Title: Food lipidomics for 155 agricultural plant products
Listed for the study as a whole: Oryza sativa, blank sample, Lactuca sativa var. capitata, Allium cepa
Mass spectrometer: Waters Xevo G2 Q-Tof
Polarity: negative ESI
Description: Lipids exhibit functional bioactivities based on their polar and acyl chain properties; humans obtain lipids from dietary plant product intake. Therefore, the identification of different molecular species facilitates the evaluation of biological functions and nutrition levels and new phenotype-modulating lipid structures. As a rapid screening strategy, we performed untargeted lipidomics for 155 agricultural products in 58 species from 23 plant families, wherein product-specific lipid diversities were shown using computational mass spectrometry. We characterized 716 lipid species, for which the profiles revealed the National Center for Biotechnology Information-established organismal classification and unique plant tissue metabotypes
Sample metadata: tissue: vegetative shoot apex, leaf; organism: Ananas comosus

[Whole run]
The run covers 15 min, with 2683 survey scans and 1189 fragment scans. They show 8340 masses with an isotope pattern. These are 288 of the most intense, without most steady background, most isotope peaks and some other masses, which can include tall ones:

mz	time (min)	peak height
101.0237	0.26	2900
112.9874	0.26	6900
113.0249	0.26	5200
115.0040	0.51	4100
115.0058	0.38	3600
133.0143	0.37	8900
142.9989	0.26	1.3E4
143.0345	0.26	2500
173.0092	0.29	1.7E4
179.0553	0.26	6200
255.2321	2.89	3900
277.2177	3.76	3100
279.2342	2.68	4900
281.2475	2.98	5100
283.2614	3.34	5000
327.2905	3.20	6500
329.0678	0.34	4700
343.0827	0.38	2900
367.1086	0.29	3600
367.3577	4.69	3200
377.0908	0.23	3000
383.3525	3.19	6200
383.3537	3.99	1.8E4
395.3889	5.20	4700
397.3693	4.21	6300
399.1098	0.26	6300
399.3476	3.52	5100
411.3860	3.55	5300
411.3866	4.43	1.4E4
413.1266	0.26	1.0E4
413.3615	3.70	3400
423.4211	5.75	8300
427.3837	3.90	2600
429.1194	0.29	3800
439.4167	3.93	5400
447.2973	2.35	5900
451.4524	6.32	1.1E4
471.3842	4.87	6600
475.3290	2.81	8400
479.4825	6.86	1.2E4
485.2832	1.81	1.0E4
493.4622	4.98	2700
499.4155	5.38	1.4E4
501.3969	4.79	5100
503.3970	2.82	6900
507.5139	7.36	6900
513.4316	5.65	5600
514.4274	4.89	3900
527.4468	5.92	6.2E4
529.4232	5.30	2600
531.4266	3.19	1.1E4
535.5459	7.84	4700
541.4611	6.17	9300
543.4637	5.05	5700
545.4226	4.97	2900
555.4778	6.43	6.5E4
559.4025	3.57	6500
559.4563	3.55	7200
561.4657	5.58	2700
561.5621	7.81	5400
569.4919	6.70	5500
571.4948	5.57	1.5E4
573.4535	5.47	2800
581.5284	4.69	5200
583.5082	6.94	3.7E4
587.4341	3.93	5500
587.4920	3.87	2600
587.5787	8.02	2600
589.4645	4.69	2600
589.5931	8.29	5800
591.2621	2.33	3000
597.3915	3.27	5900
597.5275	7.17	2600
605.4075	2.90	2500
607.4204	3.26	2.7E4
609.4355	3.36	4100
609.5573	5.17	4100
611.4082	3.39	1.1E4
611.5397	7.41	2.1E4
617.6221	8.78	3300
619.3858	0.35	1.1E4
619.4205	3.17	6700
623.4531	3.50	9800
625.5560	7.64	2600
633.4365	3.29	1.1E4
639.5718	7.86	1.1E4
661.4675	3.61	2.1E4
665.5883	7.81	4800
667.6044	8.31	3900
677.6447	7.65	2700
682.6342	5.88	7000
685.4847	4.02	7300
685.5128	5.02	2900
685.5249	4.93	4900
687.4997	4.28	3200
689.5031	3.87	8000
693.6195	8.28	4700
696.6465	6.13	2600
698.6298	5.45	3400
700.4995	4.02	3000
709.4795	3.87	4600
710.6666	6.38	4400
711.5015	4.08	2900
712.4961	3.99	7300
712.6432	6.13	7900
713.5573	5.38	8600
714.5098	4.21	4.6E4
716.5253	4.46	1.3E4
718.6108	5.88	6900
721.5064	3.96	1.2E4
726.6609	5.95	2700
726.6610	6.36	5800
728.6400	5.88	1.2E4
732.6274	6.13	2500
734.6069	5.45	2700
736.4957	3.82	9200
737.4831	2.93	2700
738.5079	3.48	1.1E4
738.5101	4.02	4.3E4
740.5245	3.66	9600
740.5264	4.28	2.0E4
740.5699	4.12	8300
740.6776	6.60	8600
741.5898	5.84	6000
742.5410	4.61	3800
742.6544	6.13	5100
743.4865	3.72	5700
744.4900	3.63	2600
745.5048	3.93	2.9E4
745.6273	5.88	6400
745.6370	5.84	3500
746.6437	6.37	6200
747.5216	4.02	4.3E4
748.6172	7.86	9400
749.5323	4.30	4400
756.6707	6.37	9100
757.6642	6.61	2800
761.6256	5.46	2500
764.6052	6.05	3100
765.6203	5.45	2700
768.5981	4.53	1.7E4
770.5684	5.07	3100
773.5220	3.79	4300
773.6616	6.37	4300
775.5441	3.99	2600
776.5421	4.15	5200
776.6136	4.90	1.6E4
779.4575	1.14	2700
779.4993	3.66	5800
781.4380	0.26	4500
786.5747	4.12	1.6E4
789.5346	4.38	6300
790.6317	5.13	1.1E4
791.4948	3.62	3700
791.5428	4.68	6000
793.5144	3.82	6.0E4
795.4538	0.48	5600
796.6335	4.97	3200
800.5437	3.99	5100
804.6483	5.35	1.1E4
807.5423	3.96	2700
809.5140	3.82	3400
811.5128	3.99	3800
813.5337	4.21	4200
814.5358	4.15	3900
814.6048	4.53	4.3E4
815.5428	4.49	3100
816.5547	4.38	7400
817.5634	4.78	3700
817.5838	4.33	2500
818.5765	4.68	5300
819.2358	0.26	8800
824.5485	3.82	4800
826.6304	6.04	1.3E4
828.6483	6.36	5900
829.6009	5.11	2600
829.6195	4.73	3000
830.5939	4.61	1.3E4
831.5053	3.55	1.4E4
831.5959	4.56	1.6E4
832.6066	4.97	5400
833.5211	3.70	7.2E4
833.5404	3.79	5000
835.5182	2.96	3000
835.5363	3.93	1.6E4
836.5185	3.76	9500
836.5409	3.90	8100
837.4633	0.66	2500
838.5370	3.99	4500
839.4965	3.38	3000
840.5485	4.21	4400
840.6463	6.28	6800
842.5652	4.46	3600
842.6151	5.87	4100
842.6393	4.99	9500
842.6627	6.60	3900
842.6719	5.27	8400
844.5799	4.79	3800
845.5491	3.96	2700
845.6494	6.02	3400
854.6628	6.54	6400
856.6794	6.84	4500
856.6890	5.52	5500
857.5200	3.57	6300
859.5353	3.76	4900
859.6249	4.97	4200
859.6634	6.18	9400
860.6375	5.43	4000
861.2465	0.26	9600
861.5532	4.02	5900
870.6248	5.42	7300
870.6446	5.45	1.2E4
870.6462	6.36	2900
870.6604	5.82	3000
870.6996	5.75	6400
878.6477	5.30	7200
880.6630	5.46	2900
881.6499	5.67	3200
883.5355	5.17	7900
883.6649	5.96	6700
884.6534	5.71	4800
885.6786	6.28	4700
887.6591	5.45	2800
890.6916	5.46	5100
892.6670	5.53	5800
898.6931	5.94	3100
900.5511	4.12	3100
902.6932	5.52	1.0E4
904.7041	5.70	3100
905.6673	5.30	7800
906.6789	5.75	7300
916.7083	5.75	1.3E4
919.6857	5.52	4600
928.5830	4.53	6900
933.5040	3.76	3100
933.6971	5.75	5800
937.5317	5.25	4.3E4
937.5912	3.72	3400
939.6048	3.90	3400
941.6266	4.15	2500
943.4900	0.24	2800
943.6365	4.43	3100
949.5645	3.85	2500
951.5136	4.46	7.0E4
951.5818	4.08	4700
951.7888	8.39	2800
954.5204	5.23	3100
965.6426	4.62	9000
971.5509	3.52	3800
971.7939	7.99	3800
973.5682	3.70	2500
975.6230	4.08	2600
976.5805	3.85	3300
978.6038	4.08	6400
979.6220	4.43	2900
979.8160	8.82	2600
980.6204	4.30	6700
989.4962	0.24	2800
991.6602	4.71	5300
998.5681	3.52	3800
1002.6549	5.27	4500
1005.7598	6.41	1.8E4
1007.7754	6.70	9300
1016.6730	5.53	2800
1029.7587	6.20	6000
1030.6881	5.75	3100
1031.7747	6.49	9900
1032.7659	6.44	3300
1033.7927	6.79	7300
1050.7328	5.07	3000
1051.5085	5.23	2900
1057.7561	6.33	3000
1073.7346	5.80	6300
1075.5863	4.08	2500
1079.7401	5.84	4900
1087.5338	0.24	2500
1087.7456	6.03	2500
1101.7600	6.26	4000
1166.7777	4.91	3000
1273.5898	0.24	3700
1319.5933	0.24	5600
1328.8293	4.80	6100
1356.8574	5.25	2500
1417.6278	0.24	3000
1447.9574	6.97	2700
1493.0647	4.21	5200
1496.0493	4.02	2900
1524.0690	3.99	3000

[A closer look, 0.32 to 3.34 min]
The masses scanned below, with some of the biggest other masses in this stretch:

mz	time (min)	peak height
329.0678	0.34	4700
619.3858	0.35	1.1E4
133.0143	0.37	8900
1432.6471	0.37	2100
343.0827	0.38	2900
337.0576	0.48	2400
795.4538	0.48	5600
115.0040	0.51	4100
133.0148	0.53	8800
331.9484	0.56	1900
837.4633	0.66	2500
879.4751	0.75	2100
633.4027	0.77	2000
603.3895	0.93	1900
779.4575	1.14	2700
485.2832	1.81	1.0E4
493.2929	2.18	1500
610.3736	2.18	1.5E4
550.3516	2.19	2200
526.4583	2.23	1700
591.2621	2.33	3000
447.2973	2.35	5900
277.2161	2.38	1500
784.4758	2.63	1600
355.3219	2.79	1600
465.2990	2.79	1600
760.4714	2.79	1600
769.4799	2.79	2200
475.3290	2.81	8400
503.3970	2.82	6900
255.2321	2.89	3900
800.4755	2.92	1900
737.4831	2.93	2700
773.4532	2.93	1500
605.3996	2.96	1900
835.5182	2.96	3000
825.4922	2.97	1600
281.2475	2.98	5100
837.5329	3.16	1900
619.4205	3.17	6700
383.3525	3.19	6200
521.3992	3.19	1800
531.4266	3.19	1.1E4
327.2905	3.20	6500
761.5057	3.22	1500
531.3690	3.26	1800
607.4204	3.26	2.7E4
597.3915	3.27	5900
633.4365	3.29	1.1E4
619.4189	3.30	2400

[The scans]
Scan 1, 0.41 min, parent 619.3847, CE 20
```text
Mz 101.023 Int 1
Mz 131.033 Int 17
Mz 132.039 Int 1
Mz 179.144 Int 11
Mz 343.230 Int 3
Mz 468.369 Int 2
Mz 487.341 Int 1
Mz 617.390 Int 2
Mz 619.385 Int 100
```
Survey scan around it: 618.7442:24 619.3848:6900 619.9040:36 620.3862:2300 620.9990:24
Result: Tentative composition C35H55O9-.

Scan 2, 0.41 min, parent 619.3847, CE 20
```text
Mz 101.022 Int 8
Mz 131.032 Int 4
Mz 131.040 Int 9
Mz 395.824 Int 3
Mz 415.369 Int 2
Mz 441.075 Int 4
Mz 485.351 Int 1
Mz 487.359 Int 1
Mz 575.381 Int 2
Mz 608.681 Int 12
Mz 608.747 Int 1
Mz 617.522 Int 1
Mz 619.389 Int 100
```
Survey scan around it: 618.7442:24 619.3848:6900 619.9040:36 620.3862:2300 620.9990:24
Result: The ion is C35H55O9-. A better scan would help confirm this.

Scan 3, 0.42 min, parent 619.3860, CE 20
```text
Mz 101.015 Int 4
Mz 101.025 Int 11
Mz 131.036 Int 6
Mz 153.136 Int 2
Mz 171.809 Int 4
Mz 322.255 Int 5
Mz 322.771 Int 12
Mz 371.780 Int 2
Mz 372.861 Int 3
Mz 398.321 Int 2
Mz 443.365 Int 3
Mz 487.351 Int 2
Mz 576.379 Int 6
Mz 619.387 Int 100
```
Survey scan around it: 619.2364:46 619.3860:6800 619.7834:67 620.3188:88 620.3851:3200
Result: Tentative composition C35H55O9-.

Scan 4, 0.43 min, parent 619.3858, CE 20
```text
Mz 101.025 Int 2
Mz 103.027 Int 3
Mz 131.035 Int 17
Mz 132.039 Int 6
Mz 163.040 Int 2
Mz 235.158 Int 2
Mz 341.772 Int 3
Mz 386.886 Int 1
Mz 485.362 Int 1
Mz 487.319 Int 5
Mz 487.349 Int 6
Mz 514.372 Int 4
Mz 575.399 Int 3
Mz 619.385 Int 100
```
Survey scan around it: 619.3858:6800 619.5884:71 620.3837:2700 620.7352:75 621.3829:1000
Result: Ion C35H55O9-, likely [M-H]- of C35H56O9; structure open.
Candidates for C35H56O9 [M-H]-, with the chance of each: CC(=CCCC(C)C1CC(O)C2(C)C3CCC4C(C)(C)C(OC5OCC(O)C(O)C5O)CCC45CC35CC(O)C12C)C(=O)O 0.10 | other 0.90
Annotated peaks: 101.025: C4H5O3- | 131.035: C5H7O4- | 163.040: C9H7O3- | 485.362: C31H49O4- | 487.319: C33H43O3- | 575.399: C34H55O7- (CO2 lost) | 619.385: C35H55O9- precursor

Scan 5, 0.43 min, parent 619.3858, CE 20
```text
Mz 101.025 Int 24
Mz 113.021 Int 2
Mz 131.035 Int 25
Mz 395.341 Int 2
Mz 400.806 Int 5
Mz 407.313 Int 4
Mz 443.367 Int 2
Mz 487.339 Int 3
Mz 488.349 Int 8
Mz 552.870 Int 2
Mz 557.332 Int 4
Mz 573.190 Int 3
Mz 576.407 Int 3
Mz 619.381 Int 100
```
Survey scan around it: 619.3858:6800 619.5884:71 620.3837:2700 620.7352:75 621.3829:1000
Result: [M-H]- of C35H56O9; probably CC(=CCCC(C)C1CC(O)C2(C)C3CCC4C(C)(C)C(OC5OCC(O)C(O)C5O)CCC45CC35CC(O)C12C)C(=O)O or a near isomer.
Annotated peaks: 101.025: C4H5O3- | 131.035: C5H7O4- | 443.367: C33H47- | 487.339: C30H47O5- | 619.381: C35H55O9- precursor

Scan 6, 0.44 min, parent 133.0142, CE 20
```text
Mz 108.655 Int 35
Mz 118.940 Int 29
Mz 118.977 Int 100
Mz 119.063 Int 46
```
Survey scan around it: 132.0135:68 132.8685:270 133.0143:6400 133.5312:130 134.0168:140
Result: Tentative composition C4H5O5-. Some main peaks are unassigned, so the spectrum may be mixed.

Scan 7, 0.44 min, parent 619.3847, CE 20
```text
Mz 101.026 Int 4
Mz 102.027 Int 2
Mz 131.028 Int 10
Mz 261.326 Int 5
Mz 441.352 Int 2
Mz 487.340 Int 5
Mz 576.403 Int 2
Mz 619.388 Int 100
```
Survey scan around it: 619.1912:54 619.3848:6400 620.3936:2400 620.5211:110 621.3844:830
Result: The ion is C35H55O9-. A better scan would help confirm this.

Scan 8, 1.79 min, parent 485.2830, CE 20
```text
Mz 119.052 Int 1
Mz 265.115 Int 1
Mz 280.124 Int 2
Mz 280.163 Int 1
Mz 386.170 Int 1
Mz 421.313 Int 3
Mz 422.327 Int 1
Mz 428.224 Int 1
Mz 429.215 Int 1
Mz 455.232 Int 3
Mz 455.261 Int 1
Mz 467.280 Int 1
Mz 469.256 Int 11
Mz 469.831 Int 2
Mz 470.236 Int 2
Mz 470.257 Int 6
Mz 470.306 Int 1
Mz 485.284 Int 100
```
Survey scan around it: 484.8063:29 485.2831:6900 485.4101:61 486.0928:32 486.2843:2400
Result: [M-H]- of C29H43O4P; best candidate, uncertain: CC(C)(C)c1cc2c(c(C(C)(C)C)c1)OP(=O)(O)Oc1c(cc(C(C)(C)C)cc1C(C)(C)C)C2. A better scan would help confirm this.
Candidates for C29H43O4P [M-H]-, with the chance of each: CC(C)(C)c1cc2c(c(C(C)(C)C)c1)OP(=O)(O)Oc1c(cc(C(C)(C)C)cc1C(C)(C)C)C2 0.58 | other 0.42
Annotated peaks: 119.052: C8H7O- | 455.232: C27H36O4P- (C2H6 lost) | 469.256: C28H38O4P- (CH4 lost) | 485.284: C29H42O4P- precursor

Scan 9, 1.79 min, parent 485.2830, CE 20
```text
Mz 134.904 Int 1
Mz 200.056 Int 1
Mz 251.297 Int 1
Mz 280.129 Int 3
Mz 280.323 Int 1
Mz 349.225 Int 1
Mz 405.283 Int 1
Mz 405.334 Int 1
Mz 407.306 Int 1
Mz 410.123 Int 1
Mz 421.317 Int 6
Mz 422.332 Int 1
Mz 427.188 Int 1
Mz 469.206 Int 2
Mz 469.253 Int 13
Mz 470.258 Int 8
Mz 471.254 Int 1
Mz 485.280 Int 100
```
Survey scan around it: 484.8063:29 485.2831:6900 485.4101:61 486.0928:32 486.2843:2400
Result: [M-H]- of C29H43O4P; best candidate, uncertain: CC(C)(C)c1cc2c(c(C(C)(C)C)c1)OP(=O)(O)Oc1c(cc(C(C)(C)C)cc1C(C)(C)C)C2. A better scan would help confirm this.
Candidates for C29H43O4P [M-H]-, with the chance of each: CC(C)(C)c1cc2c(c(C(C)(C)C)c1)OP(=O)(O)Oc1c(cc(C(C)(C)C)cc1C(C)(C)C)C2 0.58 | other 0.42
Annotated peaks: 469.253: C28H38O4P- (CH4 lost) | 485.280: C29H42O4P- precursor

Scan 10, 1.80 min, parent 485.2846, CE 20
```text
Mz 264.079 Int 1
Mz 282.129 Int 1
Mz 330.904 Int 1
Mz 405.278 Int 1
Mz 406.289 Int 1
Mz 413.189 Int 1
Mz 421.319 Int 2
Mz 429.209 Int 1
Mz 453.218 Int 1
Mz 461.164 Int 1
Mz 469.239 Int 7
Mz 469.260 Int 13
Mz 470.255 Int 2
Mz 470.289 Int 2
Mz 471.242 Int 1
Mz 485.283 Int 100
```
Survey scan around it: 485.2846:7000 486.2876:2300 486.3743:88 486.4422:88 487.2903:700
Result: Tentative composition C29H42O4P-. A better scan would help confirm this.

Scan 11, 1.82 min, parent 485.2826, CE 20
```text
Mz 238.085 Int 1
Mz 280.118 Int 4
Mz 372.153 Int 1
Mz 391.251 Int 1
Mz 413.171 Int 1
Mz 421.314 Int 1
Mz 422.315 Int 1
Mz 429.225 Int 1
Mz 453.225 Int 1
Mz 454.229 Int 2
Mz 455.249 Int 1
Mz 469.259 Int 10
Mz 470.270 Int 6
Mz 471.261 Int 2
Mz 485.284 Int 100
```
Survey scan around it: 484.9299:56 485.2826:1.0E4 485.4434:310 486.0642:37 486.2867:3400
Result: Tentative composition C29H42O4P-. A better scan would help confirm this.

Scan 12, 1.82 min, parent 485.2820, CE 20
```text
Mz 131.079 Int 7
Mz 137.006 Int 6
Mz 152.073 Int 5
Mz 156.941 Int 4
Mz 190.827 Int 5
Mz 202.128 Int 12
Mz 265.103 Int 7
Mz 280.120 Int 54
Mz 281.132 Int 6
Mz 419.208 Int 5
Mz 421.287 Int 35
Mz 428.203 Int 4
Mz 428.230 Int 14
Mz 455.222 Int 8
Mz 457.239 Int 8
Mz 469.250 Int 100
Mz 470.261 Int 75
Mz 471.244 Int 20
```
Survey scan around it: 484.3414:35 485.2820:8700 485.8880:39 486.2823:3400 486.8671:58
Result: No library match. Ranked ion formulas (unconfirmed): C31H37N2O3- 0.43.

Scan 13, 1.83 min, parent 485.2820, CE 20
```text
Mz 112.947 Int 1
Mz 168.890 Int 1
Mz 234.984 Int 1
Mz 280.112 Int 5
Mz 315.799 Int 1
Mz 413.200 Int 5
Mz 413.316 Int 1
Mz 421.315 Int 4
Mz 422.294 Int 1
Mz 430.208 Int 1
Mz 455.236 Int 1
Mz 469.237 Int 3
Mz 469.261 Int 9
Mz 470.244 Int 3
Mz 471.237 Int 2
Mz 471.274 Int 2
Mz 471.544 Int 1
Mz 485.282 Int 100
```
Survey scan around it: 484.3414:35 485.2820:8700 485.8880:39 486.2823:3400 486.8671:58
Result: Tentative composition C29H42O4P-. A better scan would help confirm this.

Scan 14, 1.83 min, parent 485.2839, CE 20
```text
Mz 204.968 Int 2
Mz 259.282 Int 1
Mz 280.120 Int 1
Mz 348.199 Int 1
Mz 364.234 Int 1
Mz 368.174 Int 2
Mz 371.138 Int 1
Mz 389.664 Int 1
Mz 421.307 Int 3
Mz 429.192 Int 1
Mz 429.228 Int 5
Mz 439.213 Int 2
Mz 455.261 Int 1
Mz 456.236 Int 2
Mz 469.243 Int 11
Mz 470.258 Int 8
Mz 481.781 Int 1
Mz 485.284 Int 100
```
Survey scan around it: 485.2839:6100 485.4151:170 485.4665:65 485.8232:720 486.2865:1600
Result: Tentative composition C29H42O4P-. A better scan would help confirm this.

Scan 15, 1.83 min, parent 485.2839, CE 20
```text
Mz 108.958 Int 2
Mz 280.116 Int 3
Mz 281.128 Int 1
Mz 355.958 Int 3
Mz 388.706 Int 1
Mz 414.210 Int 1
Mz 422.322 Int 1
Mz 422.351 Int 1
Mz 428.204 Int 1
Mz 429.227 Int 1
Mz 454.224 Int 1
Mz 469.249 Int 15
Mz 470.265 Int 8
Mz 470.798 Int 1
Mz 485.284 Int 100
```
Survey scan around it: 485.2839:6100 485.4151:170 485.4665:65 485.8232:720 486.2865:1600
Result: Tentative composition C29H42O4P-. A better scan would help confirm this.

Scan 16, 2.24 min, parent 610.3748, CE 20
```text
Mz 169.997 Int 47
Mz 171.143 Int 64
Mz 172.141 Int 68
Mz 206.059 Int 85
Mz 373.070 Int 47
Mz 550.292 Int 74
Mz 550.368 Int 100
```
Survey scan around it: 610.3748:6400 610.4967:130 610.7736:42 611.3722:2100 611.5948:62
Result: A weak lead: PC 19:0, C27H54NO8P, [M+CH3COO]-.
Annotated peaks: 206.059: C7H13NO4P-

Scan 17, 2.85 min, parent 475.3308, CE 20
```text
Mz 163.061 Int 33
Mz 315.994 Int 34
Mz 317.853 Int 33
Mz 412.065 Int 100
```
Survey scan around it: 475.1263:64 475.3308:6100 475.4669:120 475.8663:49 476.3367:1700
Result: Tentative composition C25H47O8-. Some main peaks are unassigned, so the spectrum may be mixed.

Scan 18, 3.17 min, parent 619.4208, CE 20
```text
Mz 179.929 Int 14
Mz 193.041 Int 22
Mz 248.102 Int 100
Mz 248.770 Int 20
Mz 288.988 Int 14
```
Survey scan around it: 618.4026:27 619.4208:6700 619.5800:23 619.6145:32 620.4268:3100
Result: Tentative composition C36H59O8-. A better scan would help confirm this. Some main peaks are unassigned, so the spectrum may be mixed.

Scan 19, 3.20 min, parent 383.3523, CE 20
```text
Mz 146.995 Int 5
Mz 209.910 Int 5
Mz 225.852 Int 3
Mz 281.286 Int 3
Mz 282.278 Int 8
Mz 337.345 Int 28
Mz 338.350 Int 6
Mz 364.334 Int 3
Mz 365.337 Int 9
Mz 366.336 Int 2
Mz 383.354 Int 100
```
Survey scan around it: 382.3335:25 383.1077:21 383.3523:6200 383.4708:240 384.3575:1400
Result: Tentative composition C24H47O3-. A better scan would help confirm this.

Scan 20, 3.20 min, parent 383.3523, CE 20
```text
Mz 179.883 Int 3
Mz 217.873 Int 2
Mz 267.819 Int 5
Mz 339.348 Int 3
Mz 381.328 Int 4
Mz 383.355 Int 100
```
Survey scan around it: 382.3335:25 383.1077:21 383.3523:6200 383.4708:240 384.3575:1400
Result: Tentative composition C24H47O3-. A better scan would help confirm this.

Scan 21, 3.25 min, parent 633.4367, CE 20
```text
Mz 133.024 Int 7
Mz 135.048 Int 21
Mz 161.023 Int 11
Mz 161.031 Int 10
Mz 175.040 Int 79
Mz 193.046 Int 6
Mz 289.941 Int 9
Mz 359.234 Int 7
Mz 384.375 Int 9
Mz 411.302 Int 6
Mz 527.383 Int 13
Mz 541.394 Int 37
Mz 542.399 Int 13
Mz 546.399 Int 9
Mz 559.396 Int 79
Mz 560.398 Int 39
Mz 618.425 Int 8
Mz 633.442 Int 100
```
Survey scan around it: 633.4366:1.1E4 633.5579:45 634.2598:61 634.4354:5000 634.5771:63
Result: Tentative composition C37H61O8-. A better scan would help confirm this.
Annotated peaks: 175.040: C10H7O3- | 541.394: C34H53O5- (C3H8O3 lost) | 559.396: C34H55O6- (C3H6O2 lost) | 633.442: C37H61O8- precursor

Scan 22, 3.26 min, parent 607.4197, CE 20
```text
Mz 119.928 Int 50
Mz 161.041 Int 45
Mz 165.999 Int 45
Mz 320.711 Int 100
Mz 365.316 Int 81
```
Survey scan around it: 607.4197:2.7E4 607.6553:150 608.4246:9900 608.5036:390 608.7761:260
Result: Tentative composition C35H59O8-. A better scan would help confirm this. Some main peaks are unassigned, so the spectrum may be mixed.

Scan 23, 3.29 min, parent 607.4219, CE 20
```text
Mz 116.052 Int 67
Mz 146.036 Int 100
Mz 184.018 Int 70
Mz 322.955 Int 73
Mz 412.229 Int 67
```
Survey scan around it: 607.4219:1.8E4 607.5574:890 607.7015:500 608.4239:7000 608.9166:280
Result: Tentative composition C35H59O8-. A better scan would help confirm this. Some main peaks are unassigned, so the spectrum may be mixed.

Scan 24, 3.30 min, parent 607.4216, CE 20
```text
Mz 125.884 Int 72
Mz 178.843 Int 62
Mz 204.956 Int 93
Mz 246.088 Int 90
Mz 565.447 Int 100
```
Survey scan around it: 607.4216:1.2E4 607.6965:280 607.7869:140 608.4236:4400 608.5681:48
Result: Tentative composition C35H59O8-. A better scan would help confirm this. Some main peaks are unassigned, so the spectrum may be mixed.

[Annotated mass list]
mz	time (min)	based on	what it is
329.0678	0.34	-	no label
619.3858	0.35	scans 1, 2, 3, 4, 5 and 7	likely CC(=CCCC(C)C1CC(O)C2(C)C3CCC4C(C)(C)C(OC5OCC(O)C(O)C5O)CCC45CC35CC(O)C12C)C(=O)O or an isomer, C35H56O9 [M-H]-
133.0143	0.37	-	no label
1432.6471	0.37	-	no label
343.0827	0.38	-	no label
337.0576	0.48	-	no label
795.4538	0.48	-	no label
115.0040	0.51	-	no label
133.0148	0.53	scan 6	tentatively C4H5O5- (the spectrum may be mixed)
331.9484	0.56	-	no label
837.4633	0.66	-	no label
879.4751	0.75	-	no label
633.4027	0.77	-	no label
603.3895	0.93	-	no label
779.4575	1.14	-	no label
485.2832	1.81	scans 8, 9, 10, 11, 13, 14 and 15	tentatively CC(C)(C)c1cc2c(c(C(C)(C)C)c1)OP(=O)(O)Oc1c(cc(C(C)(C)C)cc1C(C)(C)C)C2, C29H43O4P [M-H]-, usually a lab contaminant
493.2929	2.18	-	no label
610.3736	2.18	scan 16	tentatively PC 19:0, C27H54NO8P [M+CH3COO]-
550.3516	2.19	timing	probably [M-H]- of the molecule that gives 610.3736 (tentatively PC 19:0)
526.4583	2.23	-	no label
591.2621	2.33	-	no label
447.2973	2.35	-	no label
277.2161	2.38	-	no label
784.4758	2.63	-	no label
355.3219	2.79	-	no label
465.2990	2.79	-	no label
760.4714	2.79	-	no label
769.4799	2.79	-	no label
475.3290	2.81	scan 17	tentatively C25H47O8- (the spectrum may be mixed)
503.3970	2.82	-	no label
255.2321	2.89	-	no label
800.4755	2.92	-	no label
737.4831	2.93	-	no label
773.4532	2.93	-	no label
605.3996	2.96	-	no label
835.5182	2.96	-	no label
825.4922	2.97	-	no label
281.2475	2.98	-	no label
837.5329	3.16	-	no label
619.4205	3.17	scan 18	tentatively C36H59O8- (the spectrum may be mixed)
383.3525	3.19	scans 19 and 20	tentatively C24H47O3-
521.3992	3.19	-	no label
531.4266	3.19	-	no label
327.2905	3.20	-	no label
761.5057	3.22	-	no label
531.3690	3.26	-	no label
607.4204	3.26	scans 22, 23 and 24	tentatively C35H59O8- (the spectrum may be mixed)
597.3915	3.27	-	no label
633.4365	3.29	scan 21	tentatively C37H61O8-
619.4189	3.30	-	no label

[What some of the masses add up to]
- At 2.18 min, 2 masses probably come from one molecule, tentatively PC 19:0 (C27H54NO8P): 610.3736 [M+CH3COO]- and 550.3516 [M-H]-.